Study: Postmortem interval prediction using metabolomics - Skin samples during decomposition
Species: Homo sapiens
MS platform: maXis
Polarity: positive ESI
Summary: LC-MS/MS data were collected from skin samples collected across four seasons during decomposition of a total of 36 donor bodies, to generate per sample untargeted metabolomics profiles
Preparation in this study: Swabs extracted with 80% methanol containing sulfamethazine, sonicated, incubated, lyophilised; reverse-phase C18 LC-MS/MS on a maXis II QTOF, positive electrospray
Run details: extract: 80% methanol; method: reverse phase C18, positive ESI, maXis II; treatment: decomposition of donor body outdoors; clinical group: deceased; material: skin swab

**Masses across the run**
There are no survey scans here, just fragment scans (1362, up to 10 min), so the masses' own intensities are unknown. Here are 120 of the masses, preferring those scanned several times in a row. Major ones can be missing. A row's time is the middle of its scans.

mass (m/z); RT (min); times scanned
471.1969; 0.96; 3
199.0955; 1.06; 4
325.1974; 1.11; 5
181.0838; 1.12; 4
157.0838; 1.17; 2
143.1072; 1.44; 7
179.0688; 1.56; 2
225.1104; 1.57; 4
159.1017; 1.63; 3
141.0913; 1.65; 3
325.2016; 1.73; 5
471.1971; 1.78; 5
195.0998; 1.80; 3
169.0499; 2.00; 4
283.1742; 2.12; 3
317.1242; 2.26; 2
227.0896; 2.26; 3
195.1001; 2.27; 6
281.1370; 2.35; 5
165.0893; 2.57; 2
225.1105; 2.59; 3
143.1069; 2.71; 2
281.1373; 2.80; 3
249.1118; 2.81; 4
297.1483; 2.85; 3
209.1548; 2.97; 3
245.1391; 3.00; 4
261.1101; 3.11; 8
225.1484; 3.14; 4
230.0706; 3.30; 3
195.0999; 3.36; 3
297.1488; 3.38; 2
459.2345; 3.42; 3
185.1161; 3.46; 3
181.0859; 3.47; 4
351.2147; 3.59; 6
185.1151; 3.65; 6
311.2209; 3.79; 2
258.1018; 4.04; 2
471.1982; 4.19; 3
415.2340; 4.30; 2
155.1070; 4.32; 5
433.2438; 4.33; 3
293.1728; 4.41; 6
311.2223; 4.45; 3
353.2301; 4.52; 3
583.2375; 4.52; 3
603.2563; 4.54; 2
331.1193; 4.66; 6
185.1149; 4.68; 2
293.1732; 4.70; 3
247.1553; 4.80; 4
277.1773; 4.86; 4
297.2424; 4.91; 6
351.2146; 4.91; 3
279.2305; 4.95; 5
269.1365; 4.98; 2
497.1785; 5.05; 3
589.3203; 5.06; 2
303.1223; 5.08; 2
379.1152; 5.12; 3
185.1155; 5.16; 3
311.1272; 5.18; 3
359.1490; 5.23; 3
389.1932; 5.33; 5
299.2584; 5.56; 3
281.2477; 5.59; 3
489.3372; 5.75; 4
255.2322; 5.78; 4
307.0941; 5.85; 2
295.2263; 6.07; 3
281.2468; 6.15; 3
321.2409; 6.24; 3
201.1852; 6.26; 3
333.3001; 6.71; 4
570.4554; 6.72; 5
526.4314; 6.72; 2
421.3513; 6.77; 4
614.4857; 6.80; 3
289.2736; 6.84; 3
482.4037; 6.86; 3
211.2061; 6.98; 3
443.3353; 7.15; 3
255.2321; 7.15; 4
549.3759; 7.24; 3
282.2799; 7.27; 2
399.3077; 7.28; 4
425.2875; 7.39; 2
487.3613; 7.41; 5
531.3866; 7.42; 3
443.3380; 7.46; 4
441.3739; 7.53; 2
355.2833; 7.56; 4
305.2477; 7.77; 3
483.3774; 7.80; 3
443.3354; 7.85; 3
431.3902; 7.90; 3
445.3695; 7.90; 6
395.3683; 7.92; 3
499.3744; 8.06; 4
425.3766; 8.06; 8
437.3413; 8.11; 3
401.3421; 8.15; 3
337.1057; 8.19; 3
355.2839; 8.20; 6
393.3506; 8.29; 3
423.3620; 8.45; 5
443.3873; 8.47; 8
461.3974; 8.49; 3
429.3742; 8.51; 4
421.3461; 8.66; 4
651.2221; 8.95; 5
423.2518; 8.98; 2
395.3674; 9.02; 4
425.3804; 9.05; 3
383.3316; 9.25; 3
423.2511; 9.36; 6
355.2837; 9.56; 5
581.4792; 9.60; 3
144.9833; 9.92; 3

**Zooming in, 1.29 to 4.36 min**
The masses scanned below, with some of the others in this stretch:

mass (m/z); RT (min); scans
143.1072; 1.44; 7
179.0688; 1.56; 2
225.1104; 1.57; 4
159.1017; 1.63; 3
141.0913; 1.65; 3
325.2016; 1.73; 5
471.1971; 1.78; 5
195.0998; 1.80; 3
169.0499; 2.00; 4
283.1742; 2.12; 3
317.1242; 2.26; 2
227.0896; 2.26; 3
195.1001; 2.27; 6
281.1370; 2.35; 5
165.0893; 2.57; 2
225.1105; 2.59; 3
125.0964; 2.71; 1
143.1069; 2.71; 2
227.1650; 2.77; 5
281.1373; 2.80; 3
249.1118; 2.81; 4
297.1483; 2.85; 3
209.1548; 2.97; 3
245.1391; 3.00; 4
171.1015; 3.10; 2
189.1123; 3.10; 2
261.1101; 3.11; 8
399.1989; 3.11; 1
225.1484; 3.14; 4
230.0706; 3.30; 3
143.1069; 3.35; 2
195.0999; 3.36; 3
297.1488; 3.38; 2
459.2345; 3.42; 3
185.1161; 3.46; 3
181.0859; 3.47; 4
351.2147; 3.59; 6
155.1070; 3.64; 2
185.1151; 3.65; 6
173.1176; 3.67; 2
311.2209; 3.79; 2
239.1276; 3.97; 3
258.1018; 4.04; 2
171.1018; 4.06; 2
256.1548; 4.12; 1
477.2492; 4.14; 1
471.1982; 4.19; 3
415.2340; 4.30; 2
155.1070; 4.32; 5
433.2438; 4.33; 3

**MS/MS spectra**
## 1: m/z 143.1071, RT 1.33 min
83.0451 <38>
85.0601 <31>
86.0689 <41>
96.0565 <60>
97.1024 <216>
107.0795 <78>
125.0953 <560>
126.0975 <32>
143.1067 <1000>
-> Ion C8H15O2+, likely [M+H]+ of C8H14O2; structure open. Likely class: Lactones.
Fragment ions: m/z 97.1024 C7H13+ loss of CH2O2 | m/z 125.0953 C8H13O+ loss of H2O | m/z 143.1067 C8H15O2+ (precursor)
Ranked candidates for C8H14O2 [M+H]+: CCCC1CCCC(=O)O1, p=20% | gamma-Octanolactone, CCCCC1CCC(=O)O1, p=12% | other, p=68%

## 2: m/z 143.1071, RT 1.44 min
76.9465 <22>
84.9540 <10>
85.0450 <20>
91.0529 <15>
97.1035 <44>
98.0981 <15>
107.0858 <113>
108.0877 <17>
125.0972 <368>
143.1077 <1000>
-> Ion C8H15O2+, likely [M+H]+ of C8H14O2; structure open. Likely class: Lactones.
Fragment ions: m/z 91.0529 C7H7+ | m/z 107.0858 C8H11+ loss of 2 H2O | m/z 125.0972 C8H13O+ loss of H2O | m/z 143.1077 C8H15O2+ (precursor)
Ranked candidates for C8H14O2 [M+H]+: CCCC1CCCC(=O)O1, p=20% | gamma-Octanolactone, CCCCC1CCC(=O)O1, p=12% | other, p=68%

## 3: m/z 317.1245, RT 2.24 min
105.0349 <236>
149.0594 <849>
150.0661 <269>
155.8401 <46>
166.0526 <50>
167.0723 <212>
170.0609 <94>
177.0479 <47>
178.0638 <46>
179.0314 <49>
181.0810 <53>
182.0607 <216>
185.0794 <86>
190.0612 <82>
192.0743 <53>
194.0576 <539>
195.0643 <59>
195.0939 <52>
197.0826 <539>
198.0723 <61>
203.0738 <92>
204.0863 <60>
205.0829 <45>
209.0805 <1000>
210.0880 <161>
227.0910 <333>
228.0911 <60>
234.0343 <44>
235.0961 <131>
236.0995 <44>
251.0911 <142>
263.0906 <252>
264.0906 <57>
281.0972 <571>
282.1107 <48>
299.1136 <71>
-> Ion formula C14H21O8+; adduct and structure open. May be an in-source fragment.
Fragment ions: m/z 105.0349 C7H5O+ | m/z 149.0594 C9H9O2+ loss of C5H12O6 | m/z 185.0794 C9H13O4+ loss of C5H8O4 | m/z 195.0643 C10H11O4+ loss of C4H10O4 | m/z 197.0826 C10H13O4+ loss of C4H8O4 | m/z 209.0805 C11H13O4+ loss of C3H8O4 | m/z 227.0910 C11H15O5+ loss of C3H6O3 | m/z 235.0961 C13H15O4+ | m/z 251.0911 C13H15O5+ | m/z 263.0906 C14H15O5+ loss of 3 H2O | m/z 299.1136 C14H19O7+ loss of H2O

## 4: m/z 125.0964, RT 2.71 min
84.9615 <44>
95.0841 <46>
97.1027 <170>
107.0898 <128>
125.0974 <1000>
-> Ion formula C8H13O+; adduct and structure open.
Fragment ions: m/z 95.0841 C7H11+ loss of CH2O | m/z 97.1027 C7H13+ loss of CO | m/z 125.0974 C8H13O+ (precursor)

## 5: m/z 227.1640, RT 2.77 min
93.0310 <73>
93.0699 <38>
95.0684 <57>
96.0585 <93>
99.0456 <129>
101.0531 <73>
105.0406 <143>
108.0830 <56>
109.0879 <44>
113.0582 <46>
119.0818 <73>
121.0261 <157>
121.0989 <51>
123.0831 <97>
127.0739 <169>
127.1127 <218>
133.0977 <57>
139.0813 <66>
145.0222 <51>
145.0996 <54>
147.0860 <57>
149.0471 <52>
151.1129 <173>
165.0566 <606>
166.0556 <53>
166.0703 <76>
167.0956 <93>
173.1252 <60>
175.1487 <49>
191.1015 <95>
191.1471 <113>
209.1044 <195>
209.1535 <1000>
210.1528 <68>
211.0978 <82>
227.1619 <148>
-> Ion formula C13H23O3+; adduct and structure open.
Fragment ions: m/z 99.0456 C5H7O2+ loss of C8H16O | m/z 113.0582 C6H9O2+ loss of C7H14O | m/z 127.0739 C7H11O2+ loss of C6H12O | m/z 127.1127 C8H15O+ loss of C5H8O2 | m/z 145.0996 C11H13+ | m/z 151.1129 C10H15O+ loss of C3H8O2 | m/z 209.1535 C13H21O2+ loss of H2O | m/z 227.1619 C13H23O3+ (precursor)

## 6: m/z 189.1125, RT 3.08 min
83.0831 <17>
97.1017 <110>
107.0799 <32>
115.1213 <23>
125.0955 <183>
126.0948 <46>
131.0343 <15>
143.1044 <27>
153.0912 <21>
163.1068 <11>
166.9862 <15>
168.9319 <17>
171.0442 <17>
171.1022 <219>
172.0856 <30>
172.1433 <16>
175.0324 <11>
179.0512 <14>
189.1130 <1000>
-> [M+H]+ of C9H16O4; best candidate, uncertain: Azelaic acid, O=C(O)CCCCCCCC(=O)O. Likely class: Fatty Acyls. A better scan would help confirm this.
Fragment ions: m/z 97.1017 C7H13+ loss of C2H4O4 | m/z 125.0955 C8H13O+ loss of CH2O2 + H2O | m/z 131.0343 C5H7O4+ loss of C4H10 | m/z 153.0912 C9H13O2+ loss of 2 H2O | m/z 171.1022 C9H15O3+ loss of H2O | m/z 189.1130 C9H17O4+ (precursor)
Ranked candidates for C9H16O4 [M+H]+: Azelaic acid, O=C(O)CCCCCCCC(=O)O, p=64% | other, p=36%

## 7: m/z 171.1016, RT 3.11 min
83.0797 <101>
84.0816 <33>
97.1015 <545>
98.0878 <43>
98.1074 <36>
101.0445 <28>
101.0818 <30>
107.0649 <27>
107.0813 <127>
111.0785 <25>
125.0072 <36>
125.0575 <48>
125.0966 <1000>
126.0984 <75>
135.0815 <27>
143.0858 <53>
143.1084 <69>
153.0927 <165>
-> Elutes with scan 6, and together they fit one molecule, C9H16O4, as [M+H]+ there and [M+H-H2O]+ here. The ion is then C9H15O3+.
Fragment ions: m/z 97.1015 C7H13+ loss of C2H2O3 | m/z 125.0966 C8H13O+ loss of CH2O2 | m/z 143.1084 C8H15O2+ loss of CO | m/z 153.0927 C9H13O2+ loss of H2O
Ranked candidates for C9H14O3 [M+H]+: 3-butyl-3-methyloxolane-2,5-dione, CCCCC1(C)CC(=O)OC1=O, p=5% | 3,3,4,4-tetramethyloxane-2,6-dione, CC1(C)CC(=O)OC(=O)C1(C)C, p=5% | 3-methyl-3-propyloxane-2,6-dione, CCCC1(C)CCC(=O)OC1=O, p=3% | other, p=87%

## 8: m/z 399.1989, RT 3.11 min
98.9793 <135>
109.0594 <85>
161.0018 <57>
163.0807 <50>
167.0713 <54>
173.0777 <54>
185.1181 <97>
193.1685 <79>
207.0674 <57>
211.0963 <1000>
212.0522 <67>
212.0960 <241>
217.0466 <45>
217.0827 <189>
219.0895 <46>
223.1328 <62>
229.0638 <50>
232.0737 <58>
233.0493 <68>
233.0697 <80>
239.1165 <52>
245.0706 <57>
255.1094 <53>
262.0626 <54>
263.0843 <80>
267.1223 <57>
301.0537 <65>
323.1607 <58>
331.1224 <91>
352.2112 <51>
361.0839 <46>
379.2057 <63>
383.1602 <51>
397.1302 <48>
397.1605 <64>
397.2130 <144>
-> Elutes with scan 6, and the two masses fit one molecule, C9H16O4, as [M+H]+ there and [2M+Na]+ here. The ion is then C18H32NaO8+.
Fragment ions: m/z 167.0713 C9H11O3+ | m/z 173.0777 C6H14NaO4+ | m/z 185.1181 C10H17O3+ | m/z 207.0674 C11H11O4+ | m/z 255.1094 C9H19O8+ loss of C9H13Na | m/z 267.1223 C12H20NaO5+ loss of C6H12O3

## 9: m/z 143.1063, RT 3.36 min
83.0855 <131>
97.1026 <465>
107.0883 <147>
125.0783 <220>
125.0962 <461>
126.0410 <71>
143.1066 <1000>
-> Ion C8H15O2+, likely [M+H]+ of C8H14O2; structure open.
Fragment ions: m/z 83.0855 C6H11+ loss of C2H4O2 | m/z 97.1026 C7H13+ loss of CH2O2 | m/z 125.0962 C8H13O+ loss of H2O | m/z 143.1066 C8H15O2+ (precursor)
Ranked candidates for C8H14O2 [M+H]+: CCCC1CCCC(=O)O1, p=28% | gamma-Octanolactone, CCCCC1CCC(=O)O1, p=12% | other, p=60%

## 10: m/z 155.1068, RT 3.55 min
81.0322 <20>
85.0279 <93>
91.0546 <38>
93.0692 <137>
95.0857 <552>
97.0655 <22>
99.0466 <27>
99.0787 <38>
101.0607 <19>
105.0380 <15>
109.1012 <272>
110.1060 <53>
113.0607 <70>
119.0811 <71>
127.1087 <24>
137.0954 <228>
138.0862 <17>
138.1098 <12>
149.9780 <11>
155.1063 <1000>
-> Ion C9H15O2+, likely [M+H]+ of C9H14O2; structure open.
Fragment ions: m/z 85.0279 C4H5O2+ loss of C5H10 | m/z 91.0546 C7H7+ | m/z 93.0692 C7H9+ loss of C2H6O2 | m/z 95.0857 C7H11+ loss of C2H4O2 | m/z 99.0787 C6H11O+ loss of C3H4O | m/z 109.1012 C8H13+ loss of CH2O2 | m/z 113.0607 C6H9O2+ loss of C3H6 | m/z 137.0954 C9H13O+ loss of H2O | m/z 155.1063 C9H15O2+ (precursor)
Ranked candidates for C9H14O2 [M+H]+: 5-pent-1-enyloxolan-2-one, CCCC=CC1CCC(=O)O1, p=14% | 5-(3-methylbut-1-enyl)oxolan-2-one, CC(C)C=CC1CCC(=O)O1, p=4% | other, p=82%

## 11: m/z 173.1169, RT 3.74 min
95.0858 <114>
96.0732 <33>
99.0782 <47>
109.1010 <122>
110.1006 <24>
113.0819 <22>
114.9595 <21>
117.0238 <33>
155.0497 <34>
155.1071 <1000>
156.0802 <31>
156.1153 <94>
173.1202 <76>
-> Ion C9H17O3+, likely [M+H]+ of C9H16O3; structure open.
Fragment ions: m/z 95.0858 C7H11+ loss of C2H6O3 | m/z 109.1010 C8H13+ loss of CH2O2 + H2O | m/z 155.1071 C9H15O2+ loss of H2O
Ranked candidates for C9H16O3 [M+H]+: 4-oxononanoic acid, CCCCCC(=O)CCC(=O)O, p=20% | 6-(2-hydroxybutyl)oxan-2-one, CCC(O)CC1CCCC(=O)O1, p=6% | other, p=74%

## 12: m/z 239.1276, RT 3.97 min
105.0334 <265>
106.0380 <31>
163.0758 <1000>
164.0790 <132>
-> Ion C13H19O4+, likely [M+H]+ of C13H18O4; structure open. Likely class: Benzene and substituted derivatives.
Fragment ions: m/z 105.0334 C7H5O+ loss of C6H14O3 | m/z 163.0758 C10H11O2+ loss of C3H8O2

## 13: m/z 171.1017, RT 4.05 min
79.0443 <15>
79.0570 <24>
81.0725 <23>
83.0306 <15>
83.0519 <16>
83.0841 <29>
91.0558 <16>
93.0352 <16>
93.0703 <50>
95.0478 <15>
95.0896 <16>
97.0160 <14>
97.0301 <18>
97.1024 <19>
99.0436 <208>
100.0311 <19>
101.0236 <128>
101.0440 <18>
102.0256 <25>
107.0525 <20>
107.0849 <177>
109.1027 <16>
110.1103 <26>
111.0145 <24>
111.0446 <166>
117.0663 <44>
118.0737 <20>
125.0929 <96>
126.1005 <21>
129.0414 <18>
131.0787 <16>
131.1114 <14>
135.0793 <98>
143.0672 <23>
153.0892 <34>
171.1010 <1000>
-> Ion C9H15O3+, likely [M+H]+ of C9H14O3; structure open.
Fragment ions: m/z 83.0841 C6H11+ loss of C3H4O3 | m/z 91.0558 C7H7+ | m/z 93.0352 C6H5O+ | m/z 93.0703 C7H9+ loss of C2H6O3 | m/z 95.0478 C6H7O+ loss of C3H8O2 | m/z 97.0301 C5H5O2+ loss of C4H10O | m/z 97.1024 C7H13+ loss of C2H2O3 | m/z 99.0436 C5H7O2+ loss of C4H8O | m/z 101.0236 C4H5O3+ loss of C5H10 | m/z 107.0849 C8H11+ loss of CH2O2 + H2O | m/z 109.1027 C8H13+ loss of CH2O3 | m/z 111.0446 C6H7O2+ loss of C3H8O | m/z 135.0793 C9H11O+ loss of 2 H2O | m/z 171.1010 C9H15O3+ (precursor)

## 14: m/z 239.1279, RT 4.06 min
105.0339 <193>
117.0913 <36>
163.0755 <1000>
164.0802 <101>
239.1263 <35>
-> Ion C13H19O4+, likely [M+H]+ of C13H18O4; structure open. Likely class: Benzene and substituted derivatives.
Fragment ions: m/z 105.0339 C7H5O+ loss of C6H14O3 | m/z 163.0755 C10H11O2+ loss of C3H8O2 | m/z 239.1263 C13H19O4+ (precursor)

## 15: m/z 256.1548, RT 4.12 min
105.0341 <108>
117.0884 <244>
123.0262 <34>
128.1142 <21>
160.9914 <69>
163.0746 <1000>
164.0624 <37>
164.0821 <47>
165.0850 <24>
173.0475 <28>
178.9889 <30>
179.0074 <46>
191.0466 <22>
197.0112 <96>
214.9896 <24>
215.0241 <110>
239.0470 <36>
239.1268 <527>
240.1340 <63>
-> Ion C13H22NO4+, likely [M+NH4]+ of C13H18O4; structure open. Likely class: Benzene and substituted derivatives.
Fragment ions: m/z 105.0341 C7H5O+ | m/z 163.0746 C10H11O2+ | m/z 239.1268 C13H19O4+ loss of NH3
Ranked candidates for C13H18O4 [M+NH4]+: 1-(2-hydroxypropoxy)propan-2-yl benzoate, CC(O)COCC(C)OC(=O)c1ccccc1, p=28% | 1-(1-hydroxypropan-2-yloxy)propan-2-yl benzoate, CC(CO)OCC(C)OC(=O)c1ccccc1, p=9% | 2-(2-hydroxypropoxy)propyl benzoate, CC(O)COC(C)COC(=O)c1ccccc1, p=7% | 2-(1-hydroxypropan-2-yloxy)propyl benzoate, CC(CO)OC(C)COC(=O)c1ccccc1, p=3% | other, p=53%

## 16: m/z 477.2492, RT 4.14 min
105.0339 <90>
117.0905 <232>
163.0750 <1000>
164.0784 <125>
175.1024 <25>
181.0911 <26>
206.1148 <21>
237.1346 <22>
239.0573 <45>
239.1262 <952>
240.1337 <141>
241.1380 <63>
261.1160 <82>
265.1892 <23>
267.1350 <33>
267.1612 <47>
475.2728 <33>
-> Appears at about the same time as scan 15, and together they fit one molecule, C13H18O4, as [M+NH4]+ there and [2M+H]+ here. The ion is then C26H37O8+.
Fragment ions: m/z 105.0339 C7H5O+ | m/z 117.0905 C6H13O2+ | m/z 163.0750 C10H11O2+ | m/z 239.0573 C11H11O6+ | m/z 239.1262 C13H19O4+ | m/z 267.1612 C15H23O4+

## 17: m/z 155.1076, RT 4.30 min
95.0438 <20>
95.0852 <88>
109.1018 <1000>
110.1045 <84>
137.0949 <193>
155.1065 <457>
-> Ion C9H15O2+, likely [M+H]+ of C9H14O2; structure open.
Fragment ions: m/z 95.0852 C7H11+ loss of C2H4O2 | m/z 109.1018 C8H13+ loss of CH2O2 | m/z 137.0949 C9H13O+ loss of H2O | m/z 155.1065 C9H15O2+ (precursor)
Ranked candidates for C9H14O2 [M+H]+: 2-nonen-4-olide, CCCCCC1C=CC(=O)O1, p=43% | 2-butan-2-yl-2,3-dihydropyran-6-one, CCC(C)C1CC=CC(=O)O1, p=5% | 2-butyl-3-methyl-2H-furan-5-one, CCCCC1OC(=O)C=C1C, p=3% | other, p=49%

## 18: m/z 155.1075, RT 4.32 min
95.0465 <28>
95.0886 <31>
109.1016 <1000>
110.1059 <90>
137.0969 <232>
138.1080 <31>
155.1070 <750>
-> Ion C9H15O2+, likely [M+H]+ of C9H14O2; structure open.
Fragment ions: m/z 109.1016 C8H13+ loss of CH2O2 | m/z 137.0969 C9H13O+ loss of H2O | m/z 155.1070 C9H15O2+ (precursor)
Ranked candidates for C9H14O2 [M+H]+: 2-nonen-4-olide, CCCCCC1C=CC(=O)O1, p=43% | 2-butan-2-yl-2,3-dihydropyran-6-one, CCC(C)C1CC=CC(=O)O1, p=5% | 2-butyl-3-methyl-2H-furan-5-one, CCCCC1OC(=O)C=C1C, p=3% | other, p=49%

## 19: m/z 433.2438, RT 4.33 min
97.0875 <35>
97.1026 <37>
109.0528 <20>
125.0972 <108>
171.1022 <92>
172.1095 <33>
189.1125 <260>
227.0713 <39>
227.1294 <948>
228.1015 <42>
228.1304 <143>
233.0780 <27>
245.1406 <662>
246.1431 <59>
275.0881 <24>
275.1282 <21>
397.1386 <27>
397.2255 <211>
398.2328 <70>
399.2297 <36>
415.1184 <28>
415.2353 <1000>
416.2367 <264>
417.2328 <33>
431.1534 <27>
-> Ion formula probably C21H37O9+.
Fragment ions: m/z 125.0972 C8H13O+ | m/z 171.1022 C9H15O3+ | m/z 189.1125 C9H17O4+ | m/z 227.1294 C12H19O4+ | m/z 245.1406 C12H21O5+ loss of C9H16O4 | m/z 397.2255 C21H33O7+ loss of 2 H2O | m/z 415.2353 C21H35O8+ loss of H2O

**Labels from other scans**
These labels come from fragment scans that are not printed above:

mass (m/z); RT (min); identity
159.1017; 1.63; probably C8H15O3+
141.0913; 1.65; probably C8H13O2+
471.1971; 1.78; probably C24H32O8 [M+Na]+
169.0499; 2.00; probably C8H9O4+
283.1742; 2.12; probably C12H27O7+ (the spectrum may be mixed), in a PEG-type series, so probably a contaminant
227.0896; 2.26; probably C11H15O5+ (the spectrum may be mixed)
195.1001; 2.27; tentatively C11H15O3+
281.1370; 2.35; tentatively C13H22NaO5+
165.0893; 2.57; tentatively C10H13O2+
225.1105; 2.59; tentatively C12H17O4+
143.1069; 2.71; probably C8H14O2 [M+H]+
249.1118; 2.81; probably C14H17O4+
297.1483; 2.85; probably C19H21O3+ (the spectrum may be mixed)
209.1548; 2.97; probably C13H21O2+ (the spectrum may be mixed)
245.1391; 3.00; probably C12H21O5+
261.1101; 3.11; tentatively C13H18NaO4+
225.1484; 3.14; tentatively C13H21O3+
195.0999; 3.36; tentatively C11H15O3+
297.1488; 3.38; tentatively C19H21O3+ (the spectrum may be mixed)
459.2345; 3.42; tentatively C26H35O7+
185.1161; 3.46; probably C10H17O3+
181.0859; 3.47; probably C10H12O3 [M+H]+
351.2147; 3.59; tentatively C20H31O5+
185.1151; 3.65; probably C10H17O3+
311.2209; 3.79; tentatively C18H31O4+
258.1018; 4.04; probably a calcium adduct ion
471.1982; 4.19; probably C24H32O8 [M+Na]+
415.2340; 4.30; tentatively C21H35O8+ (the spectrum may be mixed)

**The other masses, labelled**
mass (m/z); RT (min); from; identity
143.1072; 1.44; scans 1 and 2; probably C8H14O2 [M+H]+
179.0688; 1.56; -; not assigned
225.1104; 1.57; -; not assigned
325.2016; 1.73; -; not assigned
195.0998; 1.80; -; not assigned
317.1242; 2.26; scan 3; C14H21O8+
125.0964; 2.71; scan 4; C8H13O+
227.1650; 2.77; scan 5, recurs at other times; C13H23O3+ (perhaps background, or a peak's tail)
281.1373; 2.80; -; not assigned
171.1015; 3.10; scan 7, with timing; probably [M+H-H2O]+ of the molecule that gives 189.1123 (tentatively Azelaic acid)
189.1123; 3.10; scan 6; tentatively Azelaic acid, C9H16O4 [M+H]+
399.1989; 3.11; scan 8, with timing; probably [2M+Na]+ of the molecule that gives 189.1123 (tentatively Azelaic acid)
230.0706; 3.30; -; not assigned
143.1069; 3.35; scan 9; probably C8H14O2 [M+H]+
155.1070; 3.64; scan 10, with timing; probably [M+H-H2O]+ of the molecule that gives 173.1176 (C9H16O3)
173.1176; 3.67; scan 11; probably C9H16O3 [M+H]+
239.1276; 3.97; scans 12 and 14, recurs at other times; probably C13H18O4 [M+H]+ (perhaps background, or a peak's tail)
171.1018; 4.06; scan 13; probably C9H14O3 [M+H]+
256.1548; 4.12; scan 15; probably C13H18O4 [M+NH4]+
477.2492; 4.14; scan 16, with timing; probably [2M+H]+ of the molecule that gives 256.1548 (C13H18O4)
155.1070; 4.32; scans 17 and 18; probably C9H14O2 [M+H]+
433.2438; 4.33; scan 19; tentatively C21H37O9+

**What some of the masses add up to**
- At 3.10 min, 3 masses probably come from one molecule, tentatively Azelaic acid (C9H16O4): 189.1123 [M+H]+, 171.1015 [M+H-H2O]+ and 399.1989 [2M+Na]+.
- At 3.67 min, 2 masses probably come from one molecule, C9H16O3: 173.1176 [M+H]+ and 155.1070 [M+H-H2O]+.
- At 4.12 min, 2 masses probably come from one molecule, C13H18O4: 256.1548 [M+NH4]+ and 477.2492 [2M+H]+.